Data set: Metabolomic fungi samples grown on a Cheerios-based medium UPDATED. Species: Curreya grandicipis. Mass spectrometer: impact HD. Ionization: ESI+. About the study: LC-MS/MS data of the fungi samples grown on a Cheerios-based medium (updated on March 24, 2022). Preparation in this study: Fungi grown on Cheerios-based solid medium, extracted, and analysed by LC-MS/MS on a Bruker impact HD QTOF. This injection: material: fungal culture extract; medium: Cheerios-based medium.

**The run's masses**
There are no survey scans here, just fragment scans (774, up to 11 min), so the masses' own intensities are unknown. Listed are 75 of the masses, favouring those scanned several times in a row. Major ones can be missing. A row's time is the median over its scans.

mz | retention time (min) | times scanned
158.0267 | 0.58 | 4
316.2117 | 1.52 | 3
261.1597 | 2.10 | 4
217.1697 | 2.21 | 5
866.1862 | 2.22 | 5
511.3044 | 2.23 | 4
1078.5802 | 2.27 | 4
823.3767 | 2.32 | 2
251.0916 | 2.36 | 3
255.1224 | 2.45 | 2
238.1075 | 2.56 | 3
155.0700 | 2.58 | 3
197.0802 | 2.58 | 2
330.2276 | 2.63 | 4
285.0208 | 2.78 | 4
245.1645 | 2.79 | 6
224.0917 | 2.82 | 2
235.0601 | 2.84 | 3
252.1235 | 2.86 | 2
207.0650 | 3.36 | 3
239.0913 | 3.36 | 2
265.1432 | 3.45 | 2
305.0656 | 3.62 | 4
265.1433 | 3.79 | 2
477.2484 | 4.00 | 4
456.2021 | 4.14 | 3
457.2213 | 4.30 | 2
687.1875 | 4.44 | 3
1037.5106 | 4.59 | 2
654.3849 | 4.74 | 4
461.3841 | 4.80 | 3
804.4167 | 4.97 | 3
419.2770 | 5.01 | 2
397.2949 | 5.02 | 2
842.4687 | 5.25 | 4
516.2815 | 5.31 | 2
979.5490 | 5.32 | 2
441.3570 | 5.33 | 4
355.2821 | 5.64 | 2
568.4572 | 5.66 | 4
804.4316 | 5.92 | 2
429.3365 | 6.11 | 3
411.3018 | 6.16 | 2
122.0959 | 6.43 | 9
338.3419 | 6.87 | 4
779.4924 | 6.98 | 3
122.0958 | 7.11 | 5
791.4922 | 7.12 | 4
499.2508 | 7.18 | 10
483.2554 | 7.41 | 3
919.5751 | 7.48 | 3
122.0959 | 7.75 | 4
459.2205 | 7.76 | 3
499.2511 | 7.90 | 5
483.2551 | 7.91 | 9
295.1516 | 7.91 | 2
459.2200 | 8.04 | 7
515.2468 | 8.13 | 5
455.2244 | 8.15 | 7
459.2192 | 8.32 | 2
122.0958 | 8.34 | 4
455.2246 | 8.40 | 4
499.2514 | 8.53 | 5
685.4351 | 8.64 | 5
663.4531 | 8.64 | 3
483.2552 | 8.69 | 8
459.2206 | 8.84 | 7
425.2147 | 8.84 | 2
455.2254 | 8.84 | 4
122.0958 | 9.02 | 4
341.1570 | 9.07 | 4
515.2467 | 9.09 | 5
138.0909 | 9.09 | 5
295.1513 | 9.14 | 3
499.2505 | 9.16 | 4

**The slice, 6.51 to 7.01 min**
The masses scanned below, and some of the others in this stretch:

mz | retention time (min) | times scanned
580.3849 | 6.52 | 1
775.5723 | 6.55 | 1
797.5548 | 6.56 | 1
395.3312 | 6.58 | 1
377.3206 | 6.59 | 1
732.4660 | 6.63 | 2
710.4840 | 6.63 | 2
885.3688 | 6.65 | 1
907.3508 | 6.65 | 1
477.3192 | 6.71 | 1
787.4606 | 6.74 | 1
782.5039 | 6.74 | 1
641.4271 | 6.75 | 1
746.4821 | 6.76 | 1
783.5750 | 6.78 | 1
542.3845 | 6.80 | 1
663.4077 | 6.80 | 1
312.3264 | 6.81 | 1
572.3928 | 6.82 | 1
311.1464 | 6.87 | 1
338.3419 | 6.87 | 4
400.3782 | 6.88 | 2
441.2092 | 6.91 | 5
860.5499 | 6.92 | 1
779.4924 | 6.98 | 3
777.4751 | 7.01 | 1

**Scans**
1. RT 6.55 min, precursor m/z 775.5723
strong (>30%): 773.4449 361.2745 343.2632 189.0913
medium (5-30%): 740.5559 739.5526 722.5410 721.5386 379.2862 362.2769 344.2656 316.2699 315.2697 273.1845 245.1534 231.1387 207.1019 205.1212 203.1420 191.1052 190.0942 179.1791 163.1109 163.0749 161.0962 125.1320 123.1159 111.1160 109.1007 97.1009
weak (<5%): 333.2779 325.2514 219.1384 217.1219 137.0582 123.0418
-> Precursor loses 3 H2O to 721.5386. Small ions: 125.1320 C9H17+, 123.1159 C9H15+, 111.1160 C8H15+, 109.1007 C8H13+, 97.1009 C7H13+.

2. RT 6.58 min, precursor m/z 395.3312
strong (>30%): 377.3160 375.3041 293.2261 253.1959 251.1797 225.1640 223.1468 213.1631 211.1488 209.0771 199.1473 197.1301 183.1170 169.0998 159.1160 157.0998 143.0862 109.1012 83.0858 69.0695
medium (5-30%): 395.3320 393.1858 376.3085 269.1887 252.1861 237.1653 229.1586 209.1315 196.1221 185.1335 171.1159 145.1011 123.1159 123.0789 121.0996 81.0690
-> Ion formula C28H43O+; adduct and structure open. Estimated probability 1.00. Likely class: Steroids and steroid derivatives.
Ranked candidates: 16% Cerevisterol, CC(C)C(C)C=CC(C)C1CCC2C3=CC(O)C4(O)CC(O)CCC4(C)C3CCC21C as [M+H-2H2O]+ | 14% ergosta-5,7,22,24(28)-tetraen-3beta-ol, C=C(C=CC(C)C1CCC2C3=CC=C4CC(O)CCC4(C)C3CCC21C)C(C)C as [M+H]+ | 6% 2beta,3beta,12alpha-trihydroxyergosta-7,22-diene, CC(C)C(C)C=CC(C)C1CCC2C3=CCC4CC(O)C(O)CC4(C)C3CC(O)C21C as [M+H-2H2O]+ | 64% something else
Peaks: 69.0695 = C5H9+ | 81.0690 = C6H9+ | 83.0858 = C6H11+ | 109.1012 = C8H13+ | 123.1159 = C9H15+ | 145.1011 = C11H13+ | 157.0998 = C12H13+ | 159.1160 = C12H15+ | 169.0998 = C13H13+ | 171.1159 = C13H15+ | 183.1170 = C14H15+ | 199.1473 = C15H19+ (C13H24O lost) | 209.1315 = C16H17+ (C12H26O lost) | 213.1631 = C16H21+ (C12H22O lost) | 223.1468 = C17H19+ (C11H24O lost) | 225.1640 = C17H21+ (C11H22O lost) | 229.1586 = C16H21O+ (C12H22 lost) | 252.1861 = C19H24+• | 269.1887 = C19H25O+ (C9H18 lost) | 293.2261 = C22H29+ (C6H14O lost) | 395.3320 = C28H43O+ (precursor)

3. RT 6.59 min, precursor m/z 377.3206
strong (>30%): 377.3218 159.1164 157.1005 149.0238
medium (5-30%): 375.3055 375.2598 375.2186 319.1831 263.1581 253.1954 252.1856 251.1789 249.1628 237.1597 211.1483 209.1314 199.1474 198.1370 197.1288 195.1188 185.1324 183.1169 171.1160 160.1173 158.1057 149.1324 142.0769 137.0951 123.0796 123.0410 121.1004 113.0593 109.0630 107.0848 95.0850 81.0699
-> Small ions: 171.1160 C13H15+, 159.1164 C12H15+, 157.1005 C12H13+, 149.1324 C11H17+, 121.1004 C9H13+, 113.0593 C6H9O2+, 107.0848 C8H11+, 95.0850 C7H11+, 81.0699 C6H9+.

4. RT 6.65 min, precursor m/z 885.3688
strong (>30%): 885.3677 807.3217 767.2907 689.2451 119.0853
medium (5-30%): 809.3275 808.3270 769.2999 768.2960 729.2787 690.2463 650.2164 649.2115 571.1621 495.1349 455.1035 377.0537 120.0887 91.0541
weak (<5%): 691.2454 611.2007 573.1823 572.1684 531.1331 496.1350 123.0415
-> [M+H]+ of C53H58O8P2; best candidate, uncertain: CC(C)(c1ccccc1)c1ccc(OP2(=O)OCC3(CO2)COP(=O)(Oc2ccc(C(C)(C)c4ccccc4)cc2C(C)(C)c2ccccc2)OC3)c(C(C)(C)c2ccccc2)c1. Estimated probability 0.55.
Ranked candidates for C53H58O8P2 [M+H]+: 55% CC(C)(c1ccccc1)c1ccc(OP2(=O)OCC3(CO2)COP(=O)(Oc2ccc(C(C)(C)c4ccccc4)cc2C(C)(C)c2ccccc2)OC3)c(C(C)(C)c2ccccc2)c1 | 45% something else
Peaks: 91.0541 = C7H7+ | 119.0853 = C9H11+ | 377.0537 = C14H19O8P2+ | 571.1621 = C29H33O8P2+ | 573.1823 = C36H30O5P+ | 689.2451 = C45H38O5P+ | 767.2907 = C51H44O5P+ | 807.3217 = C47H53O8P2+ (C6H6 lost) | 885.3677 = C53H59O8P2+ (precursor)

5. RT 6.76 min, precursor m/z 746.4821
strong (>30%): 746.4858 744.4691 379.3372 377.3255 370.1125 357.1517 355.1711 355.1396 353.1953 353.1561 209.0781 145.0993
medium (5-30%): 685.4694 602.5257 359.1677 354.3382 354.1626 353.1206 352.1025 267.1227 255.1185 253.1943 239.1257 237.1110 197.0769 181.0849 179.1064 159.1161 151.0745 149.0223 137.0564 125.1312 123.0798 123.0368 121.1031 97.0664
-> Small ions: 159.1161 C12H15+.

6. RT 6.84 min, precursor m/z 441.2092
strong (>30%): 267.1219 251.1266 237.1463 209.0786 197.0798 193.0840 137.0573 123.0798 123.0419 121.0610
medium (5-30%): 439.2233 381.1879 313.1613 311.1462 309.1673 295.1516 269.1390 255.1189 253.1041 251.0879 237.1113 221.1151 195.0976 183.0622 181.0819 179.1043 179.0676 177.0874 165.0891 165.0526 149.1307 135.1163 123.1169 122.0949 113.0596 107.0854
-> C20H34NaO9+; most likely C20H34O9 as [M+Na]+. No structure assigned. This scan alone may not settle the call. Estimated probability 0.81.
Peaks: 107.0854 = C8H11+ | 113.0596 = C6H9O2+ | 121.0610 = C6H10NaO+ | 123.1169 = C9H15+ | 135.1163 = C10H15+ | 137.0573 = C6H10NaO2+ | 165.0526 = C7H10NaO3+ | 165.0891 = C8H14NaO2+ | 177.0874 = C9H14NaO2+ | 179.0676 = C8H12NaO3+ | 179.1043 = C9H16NaO2+ | 183.0622 = C7H12NaO4+ | 195.0976 = C9H16NaO3+ | 197.0798 = C10H13O4+ | 209.0786 = C9H14NaO4+ | 221.1151 = C11H18NaO3+ | 237.1113 = C13H17O4+ | 237.1463 = C12H22NaO3+ | 251.0879 = C11H16NaO5+ (C9H18O4 lost) | 251.1266 = C14H19O4+ | 253.1041 = C11H18NaO5+ (C9H16O4 lost) | 255.1189 = C11H20NaO5+ (C9H14O4 lost) | 267.1219 = C14H19O5+ | 295.1516 = C14H24NaO5+ (C6H10O4 lost) | 309.1673 = C15H26NaO5+ (C5H8O4 lost) | 311.1462 = C14H24NaO6+ (C6H10O3 lost) | 313.1613 = C14H26NaO6+ (C6H8O3 lost) | 381.1879 = C18H30NaO7+ (C2H4O2 lost)

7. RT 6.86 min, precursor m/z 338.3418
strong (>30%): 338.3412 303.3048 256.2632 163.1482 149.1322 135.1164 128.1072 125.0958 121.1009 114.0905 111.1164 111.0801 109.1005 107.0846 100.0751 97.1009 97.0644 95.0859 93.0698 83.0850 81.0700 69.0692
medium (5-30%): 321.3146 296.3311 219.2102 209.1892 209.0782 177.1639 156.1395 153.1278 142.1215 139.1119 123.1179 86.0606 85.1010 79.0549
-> Ion formula C22H44NO+; adduct and structure open. Estimated probability 1.00. Likely class: Fatty Acyls.
Peaks: 69.0692 = C5H9+ | 79.0549 = C6H7+ | 81.0700 = C6H9+ | 83.0850 = C6H11+ | 85.1010 = C6H13+ | 86.0606 = C4H8NO+ | 93.0698 = C7H9+ | 95.0859 = C7H11+ | 97.0644 = C6H9O+ | 97.1009 = C7H13+ | 100.0751 = C5H10NO+ | 107.0846 = C8H11+ | 109.1005 = C8H13+ | 111.0801 = C7H11O+ | 111.1164 = C8H15+ | 114.0905 = C6H12NO+ | 121.1009 = C9H13+ | 125.0958 = C8H13O+ | 128.1072 = C7H14NO+ | 135.1164 = C10H15+ | 139.1119 = C9H15O+ (C13H29N lost) | 142.1215 = C8H16NO+ (C14H28 lost) | 149.1322 = C11H17+ | 153.1278 = C10H17O+ (C12H27N lost) | 163.1482 = C12H19+ | 177.1639 = C13H21+ | 209.1892 = C14H25O+ (C8H19N lost) | 256.2632 = C16H34NO+ (C6H10 lost) | 296.3311 = C20H42N+ (C2H2O lost) | 303.3048 = C22H39+ (H2O + NH3 lost) | 321.3146 = C22H41O+ (NH3 lost) | 338.3412 = C22H44NO+ (precursor)

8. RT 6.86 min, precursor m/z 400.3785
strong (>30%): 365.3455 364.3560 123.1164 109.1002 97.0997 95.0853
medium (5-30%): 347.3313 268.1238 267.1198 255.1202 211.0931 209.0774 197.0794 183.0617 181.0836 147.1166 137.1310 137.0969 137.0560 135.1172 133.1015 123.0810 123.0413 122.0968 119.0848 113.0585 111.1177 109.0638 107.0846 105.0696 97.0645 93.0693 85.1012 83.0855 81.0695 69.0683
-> Ion formula probably C24H50NO3+. Estimated probability 0.87. Likely class: Fatty Acyls.
Peaks: 81.0695 = C6H9+ | 83.0855 = C6H11+ | 85.1012 = C6H13+ | 93.0693 = C7H9+ | 95.0853 = C7H11+ | 97.0645 = C6H9O+ | 105.0696 = C8H9+ | 107.0846 = C8H11+ | 109.0638 = C7H9O+ | 109.1002 = C8H13+ | 113.0585 = C6H9O2+ | 119.0848 = C9H11+ | 123.1164 = C9H15+ | 133.1015 = C10H13+ | 135.1172 = C10H15+ | 147.1166 = C11H15+ | 364.3560 = C24H46NO+ (2 H2O lost)

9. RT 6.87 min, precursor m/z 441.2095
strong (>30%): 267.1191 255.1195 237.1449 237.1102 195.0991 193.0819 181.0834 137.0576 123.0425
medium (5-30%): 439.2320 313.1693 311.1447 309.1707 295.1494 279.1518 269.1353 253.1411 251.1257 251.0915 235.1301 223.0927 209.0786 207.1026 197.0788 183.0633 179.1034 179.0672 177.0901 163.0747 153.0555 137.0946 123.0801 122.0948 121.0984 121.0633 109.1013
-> C20H34NaO9+; most likely C20H34O9 as [M+Na]+. No structure assigned. This scan alone may not settle the call. Estimated probability 0.81.
Peaks: 109.1013 = C8H13+ | 137.0576 = C6H10NaO2+ | 163.0747 = C10H11O2+ | 177.0901 = C11H13O2+ | 179.0672 = C8H12NaO3+ | 179.1034 = C9H16NaO2+ | 181.0834 = C8H14NaO3+ | 193.0819 = C9H14NaO3+ | 195.0991 = C9H16NaO3+ | 209.0786 = C9H14NaO4+ | 223.0927 = C10H16NaO4+ | 235.1301 = C12H20NaO3+ | 237.1449 = C12H22NaO3+ | 253.1411 = C12H22NaO4+ (C8H12O5 lost) | 255.1195 = C11H20NaO5+ (C9H14O4 lost) | 267.1191 = C12H20NaO5+ (C8H14O4 lost) | 269.1353 = C12H22NaO5+ (C8H12O4 lost) | 295.1494 = C14H24NaO5+ (C6H10O4 lost) | 311.1447 = C14H24NaO6+ (C6H10O3 lost)

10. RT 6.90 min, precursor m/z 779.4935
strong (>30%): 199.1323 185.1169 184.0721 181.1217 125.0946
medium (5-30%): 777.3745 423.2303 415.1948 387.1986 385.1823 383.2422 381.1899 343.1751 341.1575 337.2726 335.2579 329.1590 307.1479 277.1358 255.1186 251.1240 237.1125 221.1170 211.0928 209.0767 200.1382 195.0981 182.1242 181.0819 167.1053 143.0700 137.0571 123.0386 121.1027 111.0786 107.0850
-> Small ions: 143.0700 C7H11O3+, 107.0850 C8H11+.

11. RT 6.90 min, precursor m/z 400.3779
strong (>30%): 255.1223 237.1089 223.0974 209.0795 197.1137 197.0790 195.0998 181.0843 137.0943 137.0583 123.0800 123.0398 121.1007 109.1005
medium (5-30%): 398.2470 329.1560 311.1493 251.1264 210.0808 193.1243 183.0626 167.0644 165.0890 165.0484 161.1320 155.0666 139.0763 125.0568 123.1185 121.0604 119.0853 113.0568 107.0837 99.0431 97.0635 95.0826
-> Ion formula probably C24H50NO3+.

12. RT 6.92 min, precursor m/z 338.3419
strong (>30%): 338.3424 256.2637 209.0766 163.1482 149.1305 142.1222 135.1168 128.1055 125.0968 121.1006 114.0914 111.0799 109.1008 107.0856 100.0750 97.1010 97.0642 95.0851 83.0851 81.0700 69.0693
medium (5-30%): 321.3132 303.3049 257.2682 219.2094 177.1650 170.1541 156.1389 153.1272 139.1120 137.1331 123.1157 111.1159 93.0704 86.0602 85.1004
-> C22H44NO+; most likely C22H43NO as [M+H]+. No structure assigned. Estimated probability 0.95. Likely class: Fatty Acyls.
Peaks: 69.0693 = C5H9+ | 81.0700 = C6H9+ | 83.0851 = C6H11+ | 85.1004 = C6H13+ | 86.0602 = C4H8NO+ | 93.0704 = C7H9+ | 95.0851 = C7H11+ | 97.0642 = C6H9O+ | 97.1010 = C7H13+ | 100.0750 = C5H10NO+ | 107.0856 = C8H11+ | 109.1008 = C8H13+ | 111.0799 = C7H11O+ | 111.1159 = C8H15+ | 114.0914 = C6H12NO+ | 121.1006 = C9H13+ | 123.1157 = C9H15+ | 135.1168 = C10H15+ | 139.1120 = C9H15O+ (C13H29N lost) | 142.1222 = C8H16NO+ (C14H28 lost) | 153.1272 = C10H17O+ (C12H27N lost) | 163.1482 = C12H19+ | 170.1541 = C10H20NO+ (C12H24 lost) | 256.2637 = C16H34NO+ (C6H10 lost) | 321.3132 = C22H41O+ (NH3 lost) | 338.3424 = C22H44NO+ (precursor)

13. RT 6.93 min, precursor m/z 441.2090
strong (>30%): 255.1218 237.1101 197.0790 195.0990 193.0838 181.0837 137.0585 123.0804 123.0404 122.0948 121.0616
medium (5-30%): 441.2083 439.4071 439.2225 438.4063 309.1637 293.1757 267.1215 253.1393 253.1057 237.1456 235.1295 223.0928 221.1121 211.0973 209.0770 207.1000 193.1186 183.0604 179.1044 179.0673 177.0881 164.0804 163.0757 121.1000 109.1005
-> C20H34NaO9+; most likely C20H34O9 as [M+Na]+. No structure assigned. This scan alone may not settle the call. Estimated probability 0.81.
Peaks: 109.1005 = C8H13+ | 121.0616 = C6H10NaO+ | 121.1000 = C9H13+ | 137.0585 = C8H9O2+ | 163.0757 = C10H11O2+ | 177.0881 = C9H14NaO2+ | 179.0673 = C8H12NaO3+ | 179.1044 = C9H16NaO2+ | 181.0837 = C8H14NaO3+ | 193.0838 = C9H14NaO3+ | 193.1186 = C10H18NaO2+ | 195.0990 = C9H16NaO3+ | 207.1000 = C12H15O3+ | 209.0770 = C9H14NaO4+ | 223.0928 = C10H16NaO4+ | 235.1295 = C12H20NaO3+ | 237.1456 = C12H22NaO3+ | 253.1057 = C13H17O5+ | 253.1393 = C12H22NaO4+ (C8H12O5 lost) | 255.1218 = C13H19O5+ (C7H15NaO4 lost) | 267.1215 = C14H19O5+ | 441.2083 = C20H34NaO9+ (precursor)

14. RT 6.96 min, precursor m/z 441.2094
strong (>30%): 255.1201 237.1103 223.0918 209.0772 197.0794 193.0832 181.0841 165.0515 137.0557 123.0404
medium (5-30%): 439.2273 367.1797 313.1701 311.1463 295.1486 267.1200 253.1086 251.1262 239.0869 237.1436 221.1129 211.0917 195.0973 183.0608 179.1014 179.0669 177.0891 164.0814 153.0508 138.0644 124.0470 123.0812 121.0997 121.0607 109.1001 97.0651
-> Ion formula C20H34NaO9+; adduct and structure open. This scan alone may not settle the call.

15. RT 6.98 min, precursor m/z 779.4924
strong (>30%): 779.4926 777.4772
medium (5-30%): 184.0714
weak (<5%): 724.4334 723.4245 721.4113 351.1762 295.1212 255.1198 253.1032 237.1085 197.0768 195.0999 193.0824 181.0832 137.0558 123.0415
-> Ion formula C43H71O12+; adduct and structure open. This scan alone may not settle the call.

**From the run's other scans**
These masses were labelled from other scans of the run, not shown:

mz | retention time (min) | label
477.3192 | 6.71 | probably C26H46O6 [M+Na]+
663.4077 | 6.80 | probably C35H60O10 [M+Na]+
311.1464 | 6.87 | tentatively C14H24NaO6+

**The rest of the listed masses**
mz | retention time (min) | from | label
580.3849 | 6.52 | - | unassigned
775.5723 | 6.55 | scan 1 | unassigned
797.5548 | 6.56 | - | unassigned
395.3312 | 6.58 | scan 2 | C28H43O+
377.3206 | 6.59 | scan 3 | unassigned
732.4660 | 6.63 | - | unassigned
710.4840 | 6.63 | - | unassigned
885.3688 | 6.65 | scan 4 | tentatively CC(C)(c1ccccc1)c1ccc(OP2(=O)OCC3(CO2)COP(=O)(Oc2ccc(C(C)(C)c4ccccc4)cc2C(C)(C)c2ccccc2)OC3)c(C(C)(C)c2ccccc2)c1, C53H58O8P2 [M+H]+, usually a lab contaminant
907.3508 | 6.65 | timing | probably [M+Na]+ of the molecule that gives 885.3688 (C53H58O8P2), usually a lab contaminant
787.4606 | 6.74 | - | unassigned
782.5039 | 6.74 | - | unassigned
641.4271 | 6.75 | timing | probably [M+H]+ of the molecule that gives 663.4077 (C35H60O10)
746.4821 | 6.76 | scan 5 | unassigned
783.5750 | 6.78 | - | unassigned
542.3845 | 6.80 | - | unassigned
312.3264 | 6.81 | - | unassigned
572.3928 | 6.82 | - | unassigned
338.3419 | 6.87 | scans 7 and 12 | probably C22H43NO [M+H]+
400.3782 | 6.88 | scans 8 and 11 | tentatively C24H50NO3+
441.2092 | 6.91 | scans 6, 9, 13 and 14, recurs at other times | probably C20H34O9 [M+Na]+ (perhaps background, or a peak's tail)
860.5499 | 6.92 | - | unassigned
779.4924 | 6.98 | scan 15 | probably C43H71O12+
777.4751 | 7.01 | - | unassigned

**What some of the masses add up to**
- At 6.65 min, 2 masses probably come from one molecule, tentatively CC(C)(c1ccccc1)c1ccc(OP2(=O)OCC3(CO2)COP(=O)(Oc2ccc(C(C)(C)c4ccccc4)cc2C(C)(C)c2ccccc2)OC3)c(C(C)(C)c2ccccc2)c1 (C53H58O8P2), usually a lab contaminant: 885.3688 [M+H]+ and 907.3508 [M+Na]+.
- At 6.80 min, 2 masses probably come from one molecule, C35H60O10: 663.4077 [M+Na]+ and 641.4271 [M+H]+.